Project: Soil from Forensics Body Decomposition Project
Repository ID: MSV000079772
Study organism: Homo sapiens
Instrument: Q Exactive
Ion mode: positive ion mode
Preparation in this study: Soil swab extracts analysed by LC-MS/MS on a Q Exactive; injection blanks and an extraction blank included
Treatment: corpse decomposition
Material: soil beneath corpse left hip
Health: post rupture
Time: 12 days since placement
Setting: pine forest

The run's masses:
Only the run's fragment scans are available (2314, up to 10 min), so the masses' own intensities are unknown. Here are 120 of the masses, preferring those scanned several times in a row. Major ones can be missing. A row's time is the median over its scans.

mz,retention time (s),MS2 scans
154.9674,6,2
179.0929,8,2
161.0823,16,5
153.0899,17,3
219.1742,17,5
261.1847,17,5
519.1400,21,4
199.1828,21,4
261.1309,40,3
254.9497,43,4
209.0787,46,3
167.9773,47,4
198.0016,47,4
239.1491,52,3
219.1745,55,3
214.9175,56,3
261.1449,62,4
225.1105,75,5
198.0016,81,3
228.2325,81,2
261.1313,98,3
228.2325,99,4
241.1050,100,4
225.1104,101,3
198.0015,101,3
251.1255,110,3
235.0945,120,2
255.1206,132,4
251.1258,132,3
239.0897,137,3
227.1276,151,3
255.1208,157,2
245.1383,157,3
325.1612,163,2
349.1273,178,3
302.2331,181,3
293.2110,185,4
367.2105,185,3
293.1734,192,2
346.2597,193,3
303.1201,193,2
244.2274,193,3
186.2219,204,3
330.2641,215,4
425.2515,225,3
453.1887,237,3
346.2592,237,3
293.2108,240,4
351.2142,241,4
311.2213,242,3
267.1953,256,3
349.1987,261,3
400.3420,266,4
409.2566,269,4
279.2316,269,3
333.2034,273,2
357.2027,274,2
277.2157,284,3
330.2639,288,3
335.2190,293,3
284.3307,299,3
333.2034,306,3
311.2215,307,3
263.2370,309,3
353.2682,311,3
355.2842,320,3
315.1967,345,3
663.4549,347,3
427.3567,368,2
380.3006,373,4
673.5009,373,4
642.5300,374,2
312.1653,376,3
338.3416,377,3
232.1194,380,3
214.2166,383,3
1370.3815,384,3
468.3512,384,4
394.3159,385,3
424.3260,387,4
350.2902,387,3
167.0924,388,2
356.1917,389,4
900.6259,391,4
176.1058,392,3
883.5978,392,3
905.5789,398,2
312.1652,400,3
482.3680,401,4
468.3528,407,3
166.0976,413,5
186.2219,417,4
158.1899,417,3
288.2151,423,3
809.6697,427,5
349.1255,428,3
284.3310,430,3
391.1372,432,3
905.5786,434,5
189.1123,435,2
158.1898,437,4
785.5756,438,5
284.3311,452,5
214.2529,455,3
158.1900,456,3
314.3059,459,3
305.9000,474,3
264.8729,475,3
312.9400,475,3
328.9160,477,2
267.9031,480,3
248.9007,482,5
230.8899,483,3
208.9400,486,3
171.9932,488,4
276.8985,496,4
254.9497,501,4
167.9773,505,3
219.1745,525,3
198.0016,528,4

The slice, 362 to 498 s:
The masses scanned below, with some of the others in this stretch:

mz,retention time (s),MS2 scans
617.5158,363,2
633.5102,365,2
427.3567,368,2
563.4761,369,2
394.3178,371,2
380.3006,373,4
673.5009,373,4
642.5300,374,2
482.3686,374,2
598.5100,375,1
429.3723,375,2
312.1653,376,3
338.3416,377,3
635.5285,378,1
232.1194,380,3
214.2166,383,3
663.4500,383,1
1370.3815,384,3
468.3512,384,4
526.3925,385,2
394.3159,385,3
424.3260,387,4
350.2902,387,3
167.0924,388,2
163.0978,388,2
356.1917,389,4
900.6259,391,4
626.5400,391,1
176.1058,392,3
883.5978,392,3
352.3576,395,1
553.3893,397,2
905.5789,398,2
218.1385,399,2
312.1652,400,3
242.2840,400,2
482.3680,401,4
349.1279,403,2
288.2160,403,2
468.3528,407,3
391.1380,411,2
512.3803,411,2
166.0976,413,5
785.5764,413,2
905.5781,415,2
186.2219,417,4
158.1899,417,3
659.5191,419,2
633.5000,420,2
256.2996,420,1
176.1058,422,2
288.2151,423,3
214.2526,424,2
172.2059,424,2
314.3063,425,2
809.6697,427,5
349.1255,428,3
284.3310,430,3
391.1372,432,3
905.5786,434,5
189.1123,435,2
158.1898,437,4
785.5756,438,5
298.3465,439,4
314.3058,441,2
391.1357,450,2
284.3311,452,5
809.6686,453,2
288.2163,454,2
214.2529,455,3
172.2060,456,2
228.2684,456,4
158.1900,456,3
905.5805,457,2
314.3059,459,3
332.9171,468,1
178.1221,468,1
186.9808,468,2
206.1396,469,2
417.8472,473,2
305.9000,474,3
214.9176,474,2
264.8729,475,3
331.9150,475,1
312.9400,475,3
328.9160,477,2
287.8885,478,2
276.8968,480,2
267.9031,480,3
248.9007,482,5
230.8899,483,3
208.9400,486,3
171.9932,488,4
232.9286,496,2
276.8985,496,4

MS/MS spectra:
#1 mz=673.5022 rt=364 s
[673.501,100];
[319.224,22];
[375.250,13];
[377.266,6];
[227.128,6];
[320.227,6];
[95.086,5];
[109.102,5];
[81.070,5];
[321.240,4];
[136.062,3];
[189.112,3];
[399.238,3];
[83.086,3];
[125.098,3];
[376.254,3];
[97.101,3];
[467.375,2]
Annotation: Ion formula probably C39H70NaO7+. (p = 0.52).
Peak assignments: m/z 81.070 C6H9+; m/z 83.086 C6H11+; m/z 95.086 C7H11+; m/z 97.101 C7H13+; m/z 109.102 C8H13+; m/z 189.112 C9H17O4+; m/z 227.128 C12H19O4+; m/z 319.224 C18H32NaO3+; m/z 321.240 C18H34NaO3+; m/z 375.250 C21H36NaO4+; m/z 377.266 C21H38NaO4+; m/z 673.501 C39H70NaO7+ (precursor)

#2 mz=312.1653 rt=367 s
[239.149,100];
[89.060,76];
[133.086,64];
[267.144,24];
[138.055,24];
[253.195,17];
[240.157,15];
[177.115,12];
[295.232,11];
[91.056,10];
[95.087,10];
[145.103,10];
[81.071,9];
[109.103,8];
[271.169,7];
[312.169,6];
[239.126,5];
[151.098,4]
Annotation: Ion formula probably C12H26NO8+. This spectrum alone may not be enough to confirm it. (p = 0.65).
Peak assignments: m/z 89.060 C4H9O2+; m/z 133.086 C6H13O3+ (C6H13NO5 lost); m/z 151.098 C6H15O4+ (C6H11NO4 lost); m/z 177.115 C11H15NO+•; m/z 239.149 C10H23O6+ (C2H3NO2 lost); m/z 267.144 C11H23O7+ (CH3NO lost); m/z 312.169 C12H26NO8+ (precursor)

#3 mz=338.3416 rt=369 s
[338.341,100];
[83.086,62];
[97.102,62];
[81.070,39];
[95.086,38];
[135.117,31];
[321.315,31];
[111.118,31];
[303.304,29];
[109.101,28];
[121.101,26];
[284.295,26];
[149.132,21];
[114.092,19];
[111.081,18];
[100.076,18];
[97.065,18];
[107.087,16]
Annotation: Likely formula C22H43NO ([M+H]+, ion C22H44NO+). (p = 0.97). Class: Fatty Acyls.
Peak assignments: m/z 81.070 C6H9+; m/z 83.086 C6H11+; m/z 95.086 C7H11+; m/z 97.065 C6H9O+; m/z 97.102 C7H13+; m/z 100.076 C5H10NO+; m/z 109.101 C8H13+; m/z 111.081 C7H11O+; m/z 114.092 C6H12NO+; m/z 135.117 C10H15+; m/z 149.132 C11H17+; m/z 284.295 C18H38NO+ (C4H6 lost); m/z 303.304 C22H39+ (H2O + NH3 lost); m/z 321.315 C22H41O+ (NH3 lost); m/z 338.341 C22H44NO+ (precursor)

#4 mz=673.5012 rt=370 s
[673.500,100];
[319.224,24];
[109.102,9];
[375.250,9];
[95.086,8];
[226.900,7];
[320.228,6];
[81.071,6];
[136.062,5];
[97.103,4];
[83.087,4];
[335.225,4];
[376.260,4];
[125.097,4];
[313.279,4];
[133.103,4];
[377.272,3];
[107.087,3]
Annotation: Ion formula probably C39H70NaO7+.
Peak assignments: m/z 81.071 C6H9+; m/z 95.086 C7H11+; m/z 109.102 C8H13+; m/z 125.097 C8H13O+; m/z 319.224 C18H32NaO3+; m/z 375.250 C21H36NaO4+; m/z 673.500 C39H70NaO7+ (precursor)

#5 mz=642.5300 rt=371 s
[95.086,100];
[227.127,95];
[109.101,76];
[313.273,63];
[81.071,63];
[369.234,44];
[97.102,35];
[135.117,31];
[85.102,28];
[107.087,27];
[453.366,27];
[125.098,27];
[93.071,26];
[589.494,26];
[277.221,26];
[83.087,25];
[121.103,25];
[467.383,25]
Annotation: Ion formula probably C37H72NO7+. (p = 0.81).
Peak assignments: m/z 81.071 C6H9+; m/z 85.102 C6H13+; m/z 95.086 C7H11+; m/z 97.102 C7H13+; m/z 109.101 C8H13+; m/z 135.117 C10H15+; m/z 227.127 C12H19O4+; m/z 313.273 C19H37O3+

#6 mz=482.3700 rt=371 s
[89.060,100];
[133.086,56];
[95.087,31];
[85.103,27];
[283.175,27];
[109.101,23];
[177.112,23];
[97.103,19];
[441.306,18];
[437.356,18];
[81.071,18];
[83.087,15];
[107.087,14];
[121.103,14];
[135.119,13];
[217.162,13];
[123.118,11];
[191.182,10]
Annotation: Ion formula probably C24H52NO8+. This scan alone may not settle the call.

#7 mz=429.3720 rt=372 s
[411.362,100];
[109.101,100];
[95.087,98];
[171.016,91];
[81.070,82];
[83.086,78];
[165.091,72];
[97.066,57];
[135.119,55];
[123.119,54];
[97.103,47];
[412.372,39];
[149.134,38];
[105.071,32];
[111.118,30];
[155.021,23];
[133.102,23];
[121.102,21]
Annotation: Likely formula C29H48O2 ([M+H]+, ion C29H49O2+). (p = 0.79). Class: Steroids and steroid derivatives.
Peak assignments: m/z 81.070 C6H9+; m/z 83.086 C6H11+; m/z 105.071 C8H9+; m/z 109.101 C8H13+; m/z 111.118 C8H15+; m/z 133.102 C10H13+; m/z 165.091 C10H13O2+; m/z 411.362 C29H47O+ (H2O lost); m/z 412.372 C29H48O+•
Chance of each structure for C29H48O2 [M+H]+: 6alpha-hydroxystigmast-4-en-3-one, CCC(CCC(C)C1CCC2C3CC(O)C4=CC(=O)CCC4(C)C3CCC12C)C(C)C (0.35); CCC(CCC(C)C1CCC2C3C(=O)C=C4CC(O)CCC4(C)C3CCC12C)C(C)C (0.15); other (0.50)

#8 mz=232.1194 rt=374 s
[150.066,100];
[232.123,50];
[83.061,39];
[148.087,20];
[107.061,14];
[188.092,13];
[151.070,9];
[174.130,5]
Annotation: Likely formula C11H13N5O ([M+H]+, ion C11H14N5O+). (p = 0.80).
Peak assignments: m/z 83.061 C4H7N2+ (C7H7N3O lost); m/z 107.061 C6H7N2+ (C5H7N3O lost); m/z 148.087 C8H10N3+ (C3H4N2O lost); m/z 150.066 C7H8N3O+ (C4H6N2 lost)

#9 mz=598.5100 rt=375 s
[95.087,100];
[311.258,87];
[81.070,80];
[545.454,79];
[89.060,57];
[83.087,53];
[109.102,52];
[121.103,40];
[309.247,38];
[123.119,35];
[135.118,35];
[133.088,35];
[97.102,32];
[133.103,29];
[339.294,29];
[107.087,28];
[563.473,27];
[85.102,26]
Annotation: Precursor loses H2O + NH3 to 563.473. By mass alone: 109.102 C8H13+, 89.060 C4H9O2+, 81.070 C6H9+. Possible markers: 89.060 (polyethylene glycol unit).

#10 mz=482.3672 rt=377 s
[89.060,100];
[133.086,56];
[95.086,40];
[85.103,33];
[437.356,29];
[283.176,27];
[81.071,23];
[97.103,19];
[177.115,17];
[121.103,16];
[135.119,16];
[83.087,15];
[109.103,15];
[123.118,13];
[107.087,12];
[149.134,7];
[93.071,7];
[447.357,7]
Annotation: Ion formula probably C24H52NO8+. This scan alone may not settle the call. (p = 0.72).
Peak assignments: m/z 81.071 C6H9+; m/z 89.060 C4H9O2+; m/z 95.086 C7H11+; m/z 133.086 C6H13O3+; m/z 149.134 C11H17+; m/z 177.115 C11H15NO+•; m/z 283.176 C12H27O7+ (C12H25NO lost)
Chance of each structure for C24H48O8 [M+NH4]+: CCCCCCCCCCCC(=O)OCCOCCOCCOCCOCCOCCO (0.22); other (0.78)

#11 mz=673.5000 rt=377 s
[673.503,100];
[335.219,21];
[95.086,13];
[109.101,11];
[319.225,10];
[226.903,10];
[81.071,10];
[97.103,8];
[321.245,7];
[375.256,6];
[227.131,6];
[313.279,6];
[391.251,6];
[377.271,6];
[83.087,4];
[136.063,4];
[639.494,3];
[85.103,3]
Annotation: Ion formula probably C39H70NaO7+.
Peak assignments: m/z 83.087 C6H11+; m/z 95.086 C7H11+; m/z 109.101 C8H13+; m/z 319.225 C18H32NaO3+; m/z 321.245 C20H33O3+; m/z 335.219 C18H32NaO4+; m/z 375.256 C23H35O4+; m/z 377.271 C23H37O4+; m/z 391.251 C23H35O5+; m/z 673.503 C39H70NaO7+ (precursor)

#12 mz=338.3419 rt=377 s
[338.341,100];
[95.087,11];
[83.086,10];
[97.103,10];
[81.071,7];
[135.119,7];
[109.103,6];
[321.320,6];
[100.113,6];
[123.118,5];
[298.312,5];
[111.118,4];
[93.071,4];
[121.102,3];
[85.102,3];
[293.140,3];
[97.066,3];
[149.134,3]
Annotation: The ion is C22H44NO+. This scan alone may not settle the call.

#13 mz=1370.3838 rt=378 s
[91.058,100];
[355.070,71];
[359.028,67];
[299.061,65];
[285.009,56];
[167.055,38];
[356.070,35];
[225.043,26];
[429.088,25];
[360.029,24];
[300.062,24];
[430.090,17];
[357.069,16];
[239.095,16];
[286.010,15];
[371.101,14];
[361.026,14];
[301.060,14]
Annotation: Reads as siloxane background ion. (p = 0.95)

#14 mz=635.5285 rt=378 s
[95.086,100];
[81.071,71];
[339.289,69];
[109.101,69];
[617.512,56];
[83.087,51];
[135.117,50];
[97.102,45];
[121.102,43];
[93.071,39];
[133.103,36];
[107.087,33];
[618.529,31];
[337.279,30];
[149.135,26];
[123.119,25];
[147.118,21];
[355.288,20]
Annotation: Likely formula C39H70O6 ([M+H]+, ion C39H71O6+). (p = 0.94). Class: Fatty Acyls.
Peak assignments: m/z 95.086 C7H11+; m/z 97.102 C7H13+; m/z 109.101 C8H13+; m/z 135.117 C10H15+; m/z 147.118 C11H15+; m/z 339.289 C21H39O3+; m/z 617.512 C39H69O5+ (H2O lost)

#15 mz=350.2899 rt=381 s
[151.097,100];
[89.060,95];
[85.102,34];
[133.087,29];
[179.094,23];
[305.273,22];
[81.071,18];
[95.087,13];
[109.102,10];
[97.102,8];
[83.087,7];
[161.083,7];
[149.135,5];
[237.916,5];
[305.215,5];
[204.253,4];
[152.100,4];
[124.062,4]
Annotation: Likely formula C18H36O5 ([M+NH4]+, ion C18H40NO5+). (p = 0.95).
Peak assignments: m/z 83.087 C6H11+; m/z 85.102 C6H13+; m/z 95.087 C7H11+; m/z 97.102 C7H13+; m/z 109.102 C8H13+; m/z 151.097 C6H15O4+ (C12H25NO lost)
Chance of each structure for C18H36O5 [M+NH4]+: CCCCCCCCCCCOCCOCCOCCOC=O (in silico) (0.15); other (0.85)

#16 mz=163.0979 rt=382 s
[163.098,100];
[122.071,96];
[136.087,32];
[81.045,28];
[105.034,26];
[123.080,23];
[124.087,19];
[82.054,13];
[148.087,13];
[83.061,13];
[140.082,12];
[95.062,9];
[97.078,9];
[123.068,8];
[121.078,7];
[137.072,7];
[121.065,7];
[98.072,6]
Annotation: The ion is C8H11N4+. (p = 1.00).
Peak assignments: m/z 81.045 C4H5N2+ (C4H6N2 lost); m/z 83.061 C4H7N2+ (C4H4N2 lost); m/z 98.072 C4H8N3+ (C4H3N lost); m/z 122.071 C6H8N3+ (C2H3N lost); m/z 123.080 C6H9N3+•; m/z 124.087 C6H10N3+ (C2HN lost); m/z 136.087 C7H10N3+ (HCN lost); m/z 163.098 C8H11N4+ (precursor)

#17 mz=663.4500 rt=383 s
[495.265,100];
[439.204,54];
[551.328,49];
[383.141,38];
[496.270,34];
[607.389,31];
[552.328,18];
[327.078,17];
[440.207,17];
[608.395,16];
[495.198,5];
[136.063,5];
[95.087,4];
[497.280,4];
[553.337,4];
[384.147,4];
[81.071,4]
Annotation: Putatively Tris(2,4-di-tert-butylphenyl)phosphate (C42H63O4P, [M+H]+): c1(C(C)(C)C)cc(C(C)(C)C)ccc1OP(=O)(Oc1ccc(C(C)(C)C)cc1C(C)(C)C)Oc1ccc(C(C)(C)C)cc1C(C)(C)C A positional isomer or stereoisomer could give the same spectrum. Belongs to Organic acids and derivatives > Organic phosphoric acids and derivatives.
Peak assignments: m/z 327.078 C18H16O4P+; m/z 383.141 C22H24O4P+; m/z 439.204 C26H32O4P+; m/z 495.265 C30H40O4P+ (C12H24 lost); m/z 551.328 C34H48O4P+ (C8H16 lost); m/z 607.389 C38H56O4P+ (C4H8 lost)

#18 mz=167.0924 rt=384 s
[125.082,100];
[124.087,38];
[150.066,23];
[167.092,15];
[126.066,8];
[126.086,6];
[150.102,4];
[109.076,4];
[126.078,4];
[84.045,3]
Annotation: Likely formula C7H10N4O ([M+H]+, ion C7H11N4O+). (p = 0.93). Class: Organonitrogen compounds.
Peak assignments: m/z 124.087 C6H10N3+ (HNCO lost); m/z 125.082 C5H9N4+ (C2H2O lost); m/z 126.066 C5H8N3O+ (C2H3N lost); m/z 150.066 C7H8N3O+ (NH3 lost); m/z 167.092 C7H11N4O+ (precursor)
Chance of each structure for C7H10N4O [M+H]+: CC(=O)Nc1nc(C)nc(C)n1 (in silico) (0.06); CC(=O)Nc1nnc(C)c(C)n1 (in silico) (0.05); N-[6-(methylamino)pyrimidin-4-yl]acetamide, CNc1cc(NC(C)=O)ncn1 (0.04); other (0.85)

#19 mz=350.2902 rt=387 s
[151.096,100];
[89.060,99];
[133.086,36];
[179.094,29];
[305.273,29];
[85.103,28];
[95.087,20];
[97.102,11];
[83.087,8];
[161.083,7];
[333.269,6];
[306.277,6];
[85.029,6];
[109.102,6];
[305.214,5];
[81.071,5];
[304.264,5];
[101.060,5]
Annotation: Likely formula C18H36O5 ([M+NH4]+, ion C18H40NO5+). (p = 0.95).
Peak assignments: m/z 83.087 C6H11+; m/z 85.029 C4H5O2+; m/z 97.102 C7H13+; m/z 101.060 C5H9O2+; m/z 109.102 C8H13+; m/z 151.096 C6H15O4+ (C12H25NO lost)
Chance of each structure for C18H36O5 [M+NH4]+: CCCCCCCCCCCOCCOCCOCCOC=O (in silico) (0.15); other (0.85)

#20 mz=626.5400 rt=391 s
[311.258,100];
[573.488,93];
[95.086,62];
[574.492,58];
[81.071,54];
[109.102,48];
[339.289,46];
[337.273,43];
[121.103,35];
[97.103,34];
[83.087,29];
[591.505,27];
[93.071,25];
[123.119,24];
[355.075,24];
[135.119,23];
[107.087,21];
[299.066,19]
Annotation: Precursor loses H2O + NH3 to 591.505. By mass alone: 109.102 C8H13+, 95.086 C7H11+.

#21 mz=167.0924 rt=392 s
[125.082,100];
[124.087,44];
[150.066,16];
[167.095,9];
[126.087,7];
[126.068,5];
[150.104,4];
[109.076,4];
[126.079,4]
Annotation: The ion is C7H11N4O+. (p = 0.98). Class: Organonitrogen compounds.
Peak assignments: m/z 109.076 C6H9N2+ (CH2N2O lost); m/z 124.087 C6H10N3+ (HNCO lost); m/z 125.082 C5H9N4+ (C2H2O lost); m/z 150.066 C7H8N3O+ (NH3 lost); m/z 167.095 C7H11N4O+ (precursor)

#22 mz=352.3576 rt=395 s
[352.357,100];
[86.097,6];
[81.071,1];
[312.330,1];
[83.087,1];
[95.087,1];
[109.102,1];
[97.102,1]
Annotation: The ion is C23H46NO+. (p = 0.99).
Peak assignments: m/z 81.071 C6H9+; m/z 83.087 C6H11+; m/z 86.097 C5H12N+; m/z 95.087 C7H11+; m/z 97.102 C7H13+; m/z 109.102 C8H13+; m/z 352.357 C23H46NO+ (precursor)

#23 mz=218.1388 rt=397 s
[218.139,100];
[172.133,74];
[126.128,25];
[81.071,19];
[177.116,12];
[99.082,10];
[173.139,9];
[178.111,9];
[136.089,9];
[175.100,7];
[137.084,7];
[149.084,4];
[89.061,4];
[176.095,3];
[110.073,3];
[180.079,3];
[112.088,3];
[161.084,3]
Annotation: The ion is C10H20NO4+. (p = 1.00). Class: Carboxylic acids and derivatives.
Peak assignments: m/z 81.071 C6H9+ (C4H11NO4 lost); m/z 89.061 C4H9O2+ (C6H11NO2 lost); m/z 126.128 C8H16N+ (C2H4O4 lost); m/z 136.089 C9H12O+•; m/z 172.133 C9H18NO2+ (CH2O2 lost); m/z 218.139 C10H20NO4+ (precursor)

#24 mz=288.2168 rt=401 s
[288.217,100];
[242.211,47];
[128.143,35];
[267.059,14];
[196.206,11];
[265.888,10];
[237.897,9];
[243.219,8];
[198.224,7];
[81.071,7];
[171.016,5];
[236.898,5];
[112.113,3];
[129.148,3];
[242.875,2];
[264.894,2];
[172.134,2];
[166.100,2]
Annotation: Ion formula probably C15H30NO4+. (p = 0.76).
Peak assignments: m/z 112.113 C7H14N+ (C8H16O4 lost); m/z 128.143 C8H18N+ (C7H12O4 lost); m/z 172.134 C9H18NO2+ (C6H12O2 lost); m/z 196.206 C13H26N+ (C2H4O4 lost); m/z 242.211 C14H28NO2+ (CH2O2 lost); m/z 288.217 C15H30NO4+ (precursor)

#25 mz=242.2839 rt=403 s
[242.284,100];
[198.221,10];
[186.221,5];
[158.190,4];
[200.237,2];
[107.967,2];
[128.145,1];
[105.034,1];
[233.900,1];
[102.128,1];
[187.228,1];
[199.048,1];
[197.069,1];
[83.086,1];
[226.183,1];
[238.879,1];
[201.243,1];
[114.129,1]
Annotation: The ion is C16H36N+. (p = 0.99). Class: Organonitrogen compounds.
Peak assignments: m/z 83.086 C6H11+; m/z 102.128 C6H16N+ (C10H20 lost); m/z 158.190 C10H24N+ (C6H12 lost); m/z 186.221 C12H28N+ (C4H8 lost); m/z 198.221 C13H28N+ (C3H8 lost); m/z 200.237 C13H30N+ (C3H6 lost); m/z 242.284 C16H36N+ (precursor)

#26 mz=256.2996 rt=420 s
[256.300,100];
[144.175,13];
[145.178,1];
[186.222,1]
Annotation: The ion is C17H38N+. (p = 1.00). Class: Organonitrogen compounds.
Peak assignments: m/z 144.175 C9H22N+ (C8H16 lost); m/z 186.222 C12H28N+ (C5H10 lost); m/z 256.300 C17H38N+ (precursor)

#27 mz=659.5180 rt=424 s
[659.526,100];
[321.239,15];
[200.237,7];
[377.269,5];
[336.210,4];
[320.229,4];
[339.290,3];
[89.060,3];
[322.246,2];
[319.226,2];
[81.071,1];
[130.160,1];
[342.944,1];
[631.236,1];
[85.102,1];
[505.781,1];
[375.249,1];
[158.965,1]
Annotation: By mass alone: 130.160 C8H20N+, 89.060 C4H9O2+, 85.102 C6H13+, 81.071 C6H9+. Possible markers: 89.060 (polyethylene glycol unit).

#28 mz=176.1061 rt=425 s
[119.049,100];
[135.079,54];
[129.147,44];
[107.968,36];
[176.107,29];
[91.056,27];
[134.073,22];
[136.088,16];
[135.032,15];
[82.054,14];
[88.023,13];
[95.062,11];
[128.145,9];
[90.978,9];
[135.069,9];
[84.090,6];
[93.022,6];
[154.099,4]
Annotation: Ion formula probably C11H14NO+.

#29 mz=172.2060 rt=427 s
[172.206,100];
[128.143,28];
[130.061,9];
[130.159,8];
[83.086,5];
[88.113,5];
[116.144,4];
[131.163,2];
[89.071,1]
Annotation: Likely formula C11H25N ([M+H]+, ion C11H26N+). (p = 0.92). Class: Organonitrogen compounds.
Peak assignments: m/z 83.086 C6H11+; m/z 88.113 C5H14N+ (C6H12 lost); m/z 116.144 C7H18N+ (C4H8 lost); m/z 128.143 C8H18N+ (C3H8 lost); m/z 130.159 C8H20N+ (C3H6 lost); m/z 172.206 C11H26N+ (precursor)

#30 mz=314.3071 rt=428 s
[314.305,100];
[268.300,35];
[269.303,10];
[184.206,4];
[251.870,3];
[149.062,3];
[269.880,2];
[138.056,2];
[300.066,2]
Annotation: Formula candidates: C19H40NO2+, score 0.50. If right, neutral C19H39NO2, [M+H]+. Assuming C19H40NO2+: fragments: 268.300 C18H38N+, 184.206 C12H26N+.

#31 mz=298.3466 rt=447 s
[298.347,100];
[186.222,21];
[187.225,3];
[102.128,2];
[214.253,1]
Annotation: The ion is C20H44N+. (p = 0.97). Class: Organonitrogen compounds.
Peak assignments: m/z 102.128 C6H16N+ (C14H28 lost); m/z 186.222 C12H28N+ (C8H16 lost); m/z 298.347 C20H44N+ (precursor)

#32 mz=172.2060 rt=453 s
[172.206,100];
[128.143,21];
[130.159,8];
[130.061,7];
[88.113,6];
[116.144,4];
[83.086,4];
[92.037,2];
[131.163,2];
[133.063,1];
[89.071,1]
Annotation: Likely formula C11H25N ([M+H]+, ion C11H26N+). (p = 0.92). Class: Organonitrogen compounds.
Peak assignments: m/z 83.086 C6H11+; m/z 88.113 C5H14N+ (C6H12 lost); m/z 116.144 C7H18N+ (C4H8 lost); m/z 128.143 C8H18N+ (C3H8 lost); m/z 130.159 C8H20N+ (C3H6 lost); m/z 172.206 C11H26N+ (precursor)

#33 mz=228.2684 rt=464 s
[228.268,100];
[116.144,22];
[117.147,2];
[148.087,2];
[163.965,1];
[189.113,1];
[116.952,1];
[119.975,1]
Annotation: The ion is C15H34N+. (p = 1.00). Class: Organonitrogen compounds.
Peak assignments: m/z 116.144 C7H18N+ (C8H16 lost); m/z 228.268 C15H34N+ (precursor)

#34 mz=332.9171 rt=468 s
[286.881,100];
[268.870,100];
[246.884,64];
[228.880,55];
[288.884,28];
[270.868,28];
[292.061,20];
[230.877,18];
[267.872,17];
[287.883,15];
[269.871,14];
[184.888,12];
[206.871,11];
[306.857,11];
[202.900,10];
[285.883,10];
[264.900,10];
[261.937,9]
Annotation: Reads as inorganic or metal-containing ion. (p = 0.80)

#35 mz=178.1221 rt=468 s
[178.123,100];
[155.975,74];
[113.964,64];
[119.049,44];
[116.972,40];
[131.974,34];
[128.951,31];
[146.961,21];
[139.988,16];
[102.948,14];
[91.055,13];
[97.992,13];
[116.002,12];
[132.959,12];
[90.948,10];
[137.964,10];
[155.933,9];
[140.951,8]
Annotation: Ion formula probably C11H16NO+. Some main peaks are unassigned, so the spectrum may be mixed.

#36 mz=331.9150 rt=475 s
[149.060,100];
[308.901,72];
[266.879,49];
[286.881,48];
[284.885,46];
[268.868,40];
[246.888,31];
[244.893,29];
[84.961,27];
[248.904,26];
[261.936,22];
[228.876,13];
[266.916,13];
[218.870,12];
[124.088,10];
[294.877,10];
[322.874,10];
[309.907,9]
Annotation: Reads as inorganic or metal-containing ion. (p = 0.80)

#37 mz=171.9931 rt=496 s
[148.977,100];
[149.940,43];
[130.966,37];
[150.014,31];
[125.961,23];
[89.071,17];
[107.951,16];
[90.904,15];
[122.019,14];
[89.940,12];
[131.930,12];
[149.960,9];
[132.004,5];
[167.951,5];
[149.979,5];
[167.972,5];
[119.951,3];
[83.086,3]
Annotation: Reads as inorganic or metal-containing ion. (p = 0.80)

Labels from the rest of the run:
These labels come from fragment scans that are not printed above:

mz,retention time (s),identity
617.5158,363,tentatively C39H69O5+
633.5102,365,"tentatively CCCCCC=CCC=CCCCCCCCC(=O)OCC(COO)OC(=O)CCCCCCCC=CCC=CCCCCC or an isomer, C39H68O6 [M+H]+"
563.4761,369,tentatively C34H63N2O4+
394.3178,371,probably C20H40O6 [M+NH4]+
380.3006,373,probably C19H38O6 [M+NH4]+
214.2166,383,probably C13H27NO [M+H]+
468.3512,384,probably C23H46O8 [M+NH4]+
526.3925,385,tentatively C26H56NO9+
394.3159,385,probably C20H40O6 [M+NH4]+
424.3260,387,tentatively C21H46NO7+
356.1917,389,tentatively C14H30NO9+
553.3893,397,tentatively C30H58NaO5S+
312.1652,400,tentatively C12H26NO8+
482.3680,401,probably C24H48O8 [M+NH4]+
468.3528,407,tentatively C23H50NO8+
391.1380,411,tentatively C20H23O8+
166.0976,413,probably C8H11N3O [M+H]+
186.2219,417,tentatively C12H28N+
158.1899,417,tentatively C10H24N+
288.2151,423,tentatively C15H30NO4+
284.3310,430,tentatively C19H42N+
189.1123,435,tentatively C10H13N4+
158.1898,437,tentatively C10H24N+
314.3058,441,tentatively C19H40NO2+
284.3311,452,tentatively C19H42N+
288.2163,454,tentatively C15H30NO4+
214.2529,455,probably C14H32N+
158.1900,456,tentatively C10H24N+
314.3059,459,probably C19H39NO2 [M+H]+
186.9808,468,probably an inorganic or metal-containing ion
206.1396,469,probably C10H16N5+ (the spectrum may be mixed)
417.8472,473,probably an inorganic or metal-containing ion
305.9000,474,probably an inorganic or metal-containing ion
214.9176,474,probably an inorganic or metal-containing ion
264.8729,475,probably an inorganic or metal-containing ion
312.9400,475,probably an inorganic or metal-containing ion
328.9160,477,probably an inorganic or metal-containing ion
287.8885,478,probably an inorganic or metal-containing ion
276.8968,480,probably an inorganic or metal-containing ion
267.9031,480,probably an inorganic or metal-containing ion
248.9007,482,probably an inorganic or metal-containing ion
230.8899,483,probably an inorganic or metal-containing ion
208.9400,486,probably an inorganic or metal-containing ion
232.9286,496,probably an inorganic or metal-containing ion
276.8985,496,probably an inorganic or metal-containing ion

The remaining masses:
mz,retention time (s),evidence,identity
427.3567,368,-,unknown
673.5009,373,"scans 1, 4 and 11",tentatively C39H70NaO7+
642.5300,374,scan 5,tentatively C37H72NO7+
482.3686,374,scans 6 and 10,tentatively C24H52NO8+
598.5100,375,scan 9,unknown
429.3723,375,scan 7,probably C29H48O2 [M+H]+
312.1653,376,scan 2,tentatively C12H26NO8+
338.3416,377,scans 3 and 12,probably C22H43NO [M+H]+
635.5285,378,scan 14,probably C39H70O6 [M+H]+
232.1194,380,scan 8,probably C11H13N5O [M+H]+
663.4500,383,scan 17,"putatively Tris(2,4-di-tert-butylphenyl)phosphate, C42H63O4P [M+H]+, usually a lab contaminant"
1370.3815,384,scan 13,probably a siloxane background ion
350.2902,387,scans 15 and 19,probably C18H36O5 [M+NH4]+
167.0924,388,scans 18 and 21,probably C7H10N4O [M+H]+
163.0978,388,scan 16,C8H11N4+
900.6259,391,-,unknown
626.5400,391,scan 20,unknown
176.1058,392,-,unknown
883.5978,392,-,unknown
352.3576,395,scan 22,C23H46NO+
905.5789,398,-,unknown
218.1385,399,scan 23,C10H20NO4+
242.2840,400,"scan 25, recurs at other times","C16H36N+ (perhaps background, or a peak's tail)"
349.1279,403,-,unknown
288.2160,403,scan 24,tentatively C15H30NO4+
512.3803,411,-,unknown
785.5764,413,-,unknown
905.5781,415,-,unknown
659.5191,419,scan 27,unknown
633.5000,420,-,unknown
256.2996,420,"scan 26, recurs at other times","C17H38N+ (perhaps background, or a peak's tail)"
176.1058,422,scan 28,tentatively C11H14NO+
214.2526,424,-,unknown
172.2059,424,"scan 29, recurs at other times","probably C11H25N [M+H]+ (perhaps background, or a peak's tail)"
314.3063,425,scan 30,unknown
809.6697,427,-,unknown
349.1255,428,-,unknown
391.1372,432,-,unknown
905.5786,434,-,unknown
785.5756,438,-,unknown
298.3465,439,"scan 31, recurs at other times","C20H44N+ (perhaps background, or a peak's tail)"
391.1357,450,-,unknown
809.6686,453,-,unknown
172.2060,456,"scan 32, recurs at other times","probably C11H25N [M+H]+ (perhaps background, or a peak's tail)"
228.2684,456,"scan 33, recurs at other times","C15H34N+ (perhaps background, or a peak's tail)"
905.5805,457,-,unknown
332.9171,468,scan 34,probably an inorganic or metal-containing ion
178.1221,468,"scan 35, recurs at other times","tentatively C11H16NO+ (the spectrum may be mixed) (perhaps background, or a peak's tail)"
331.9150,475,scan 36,probably an inorganic or metal-containing ion
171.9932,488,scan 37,probably an inorganic or metal-containing ion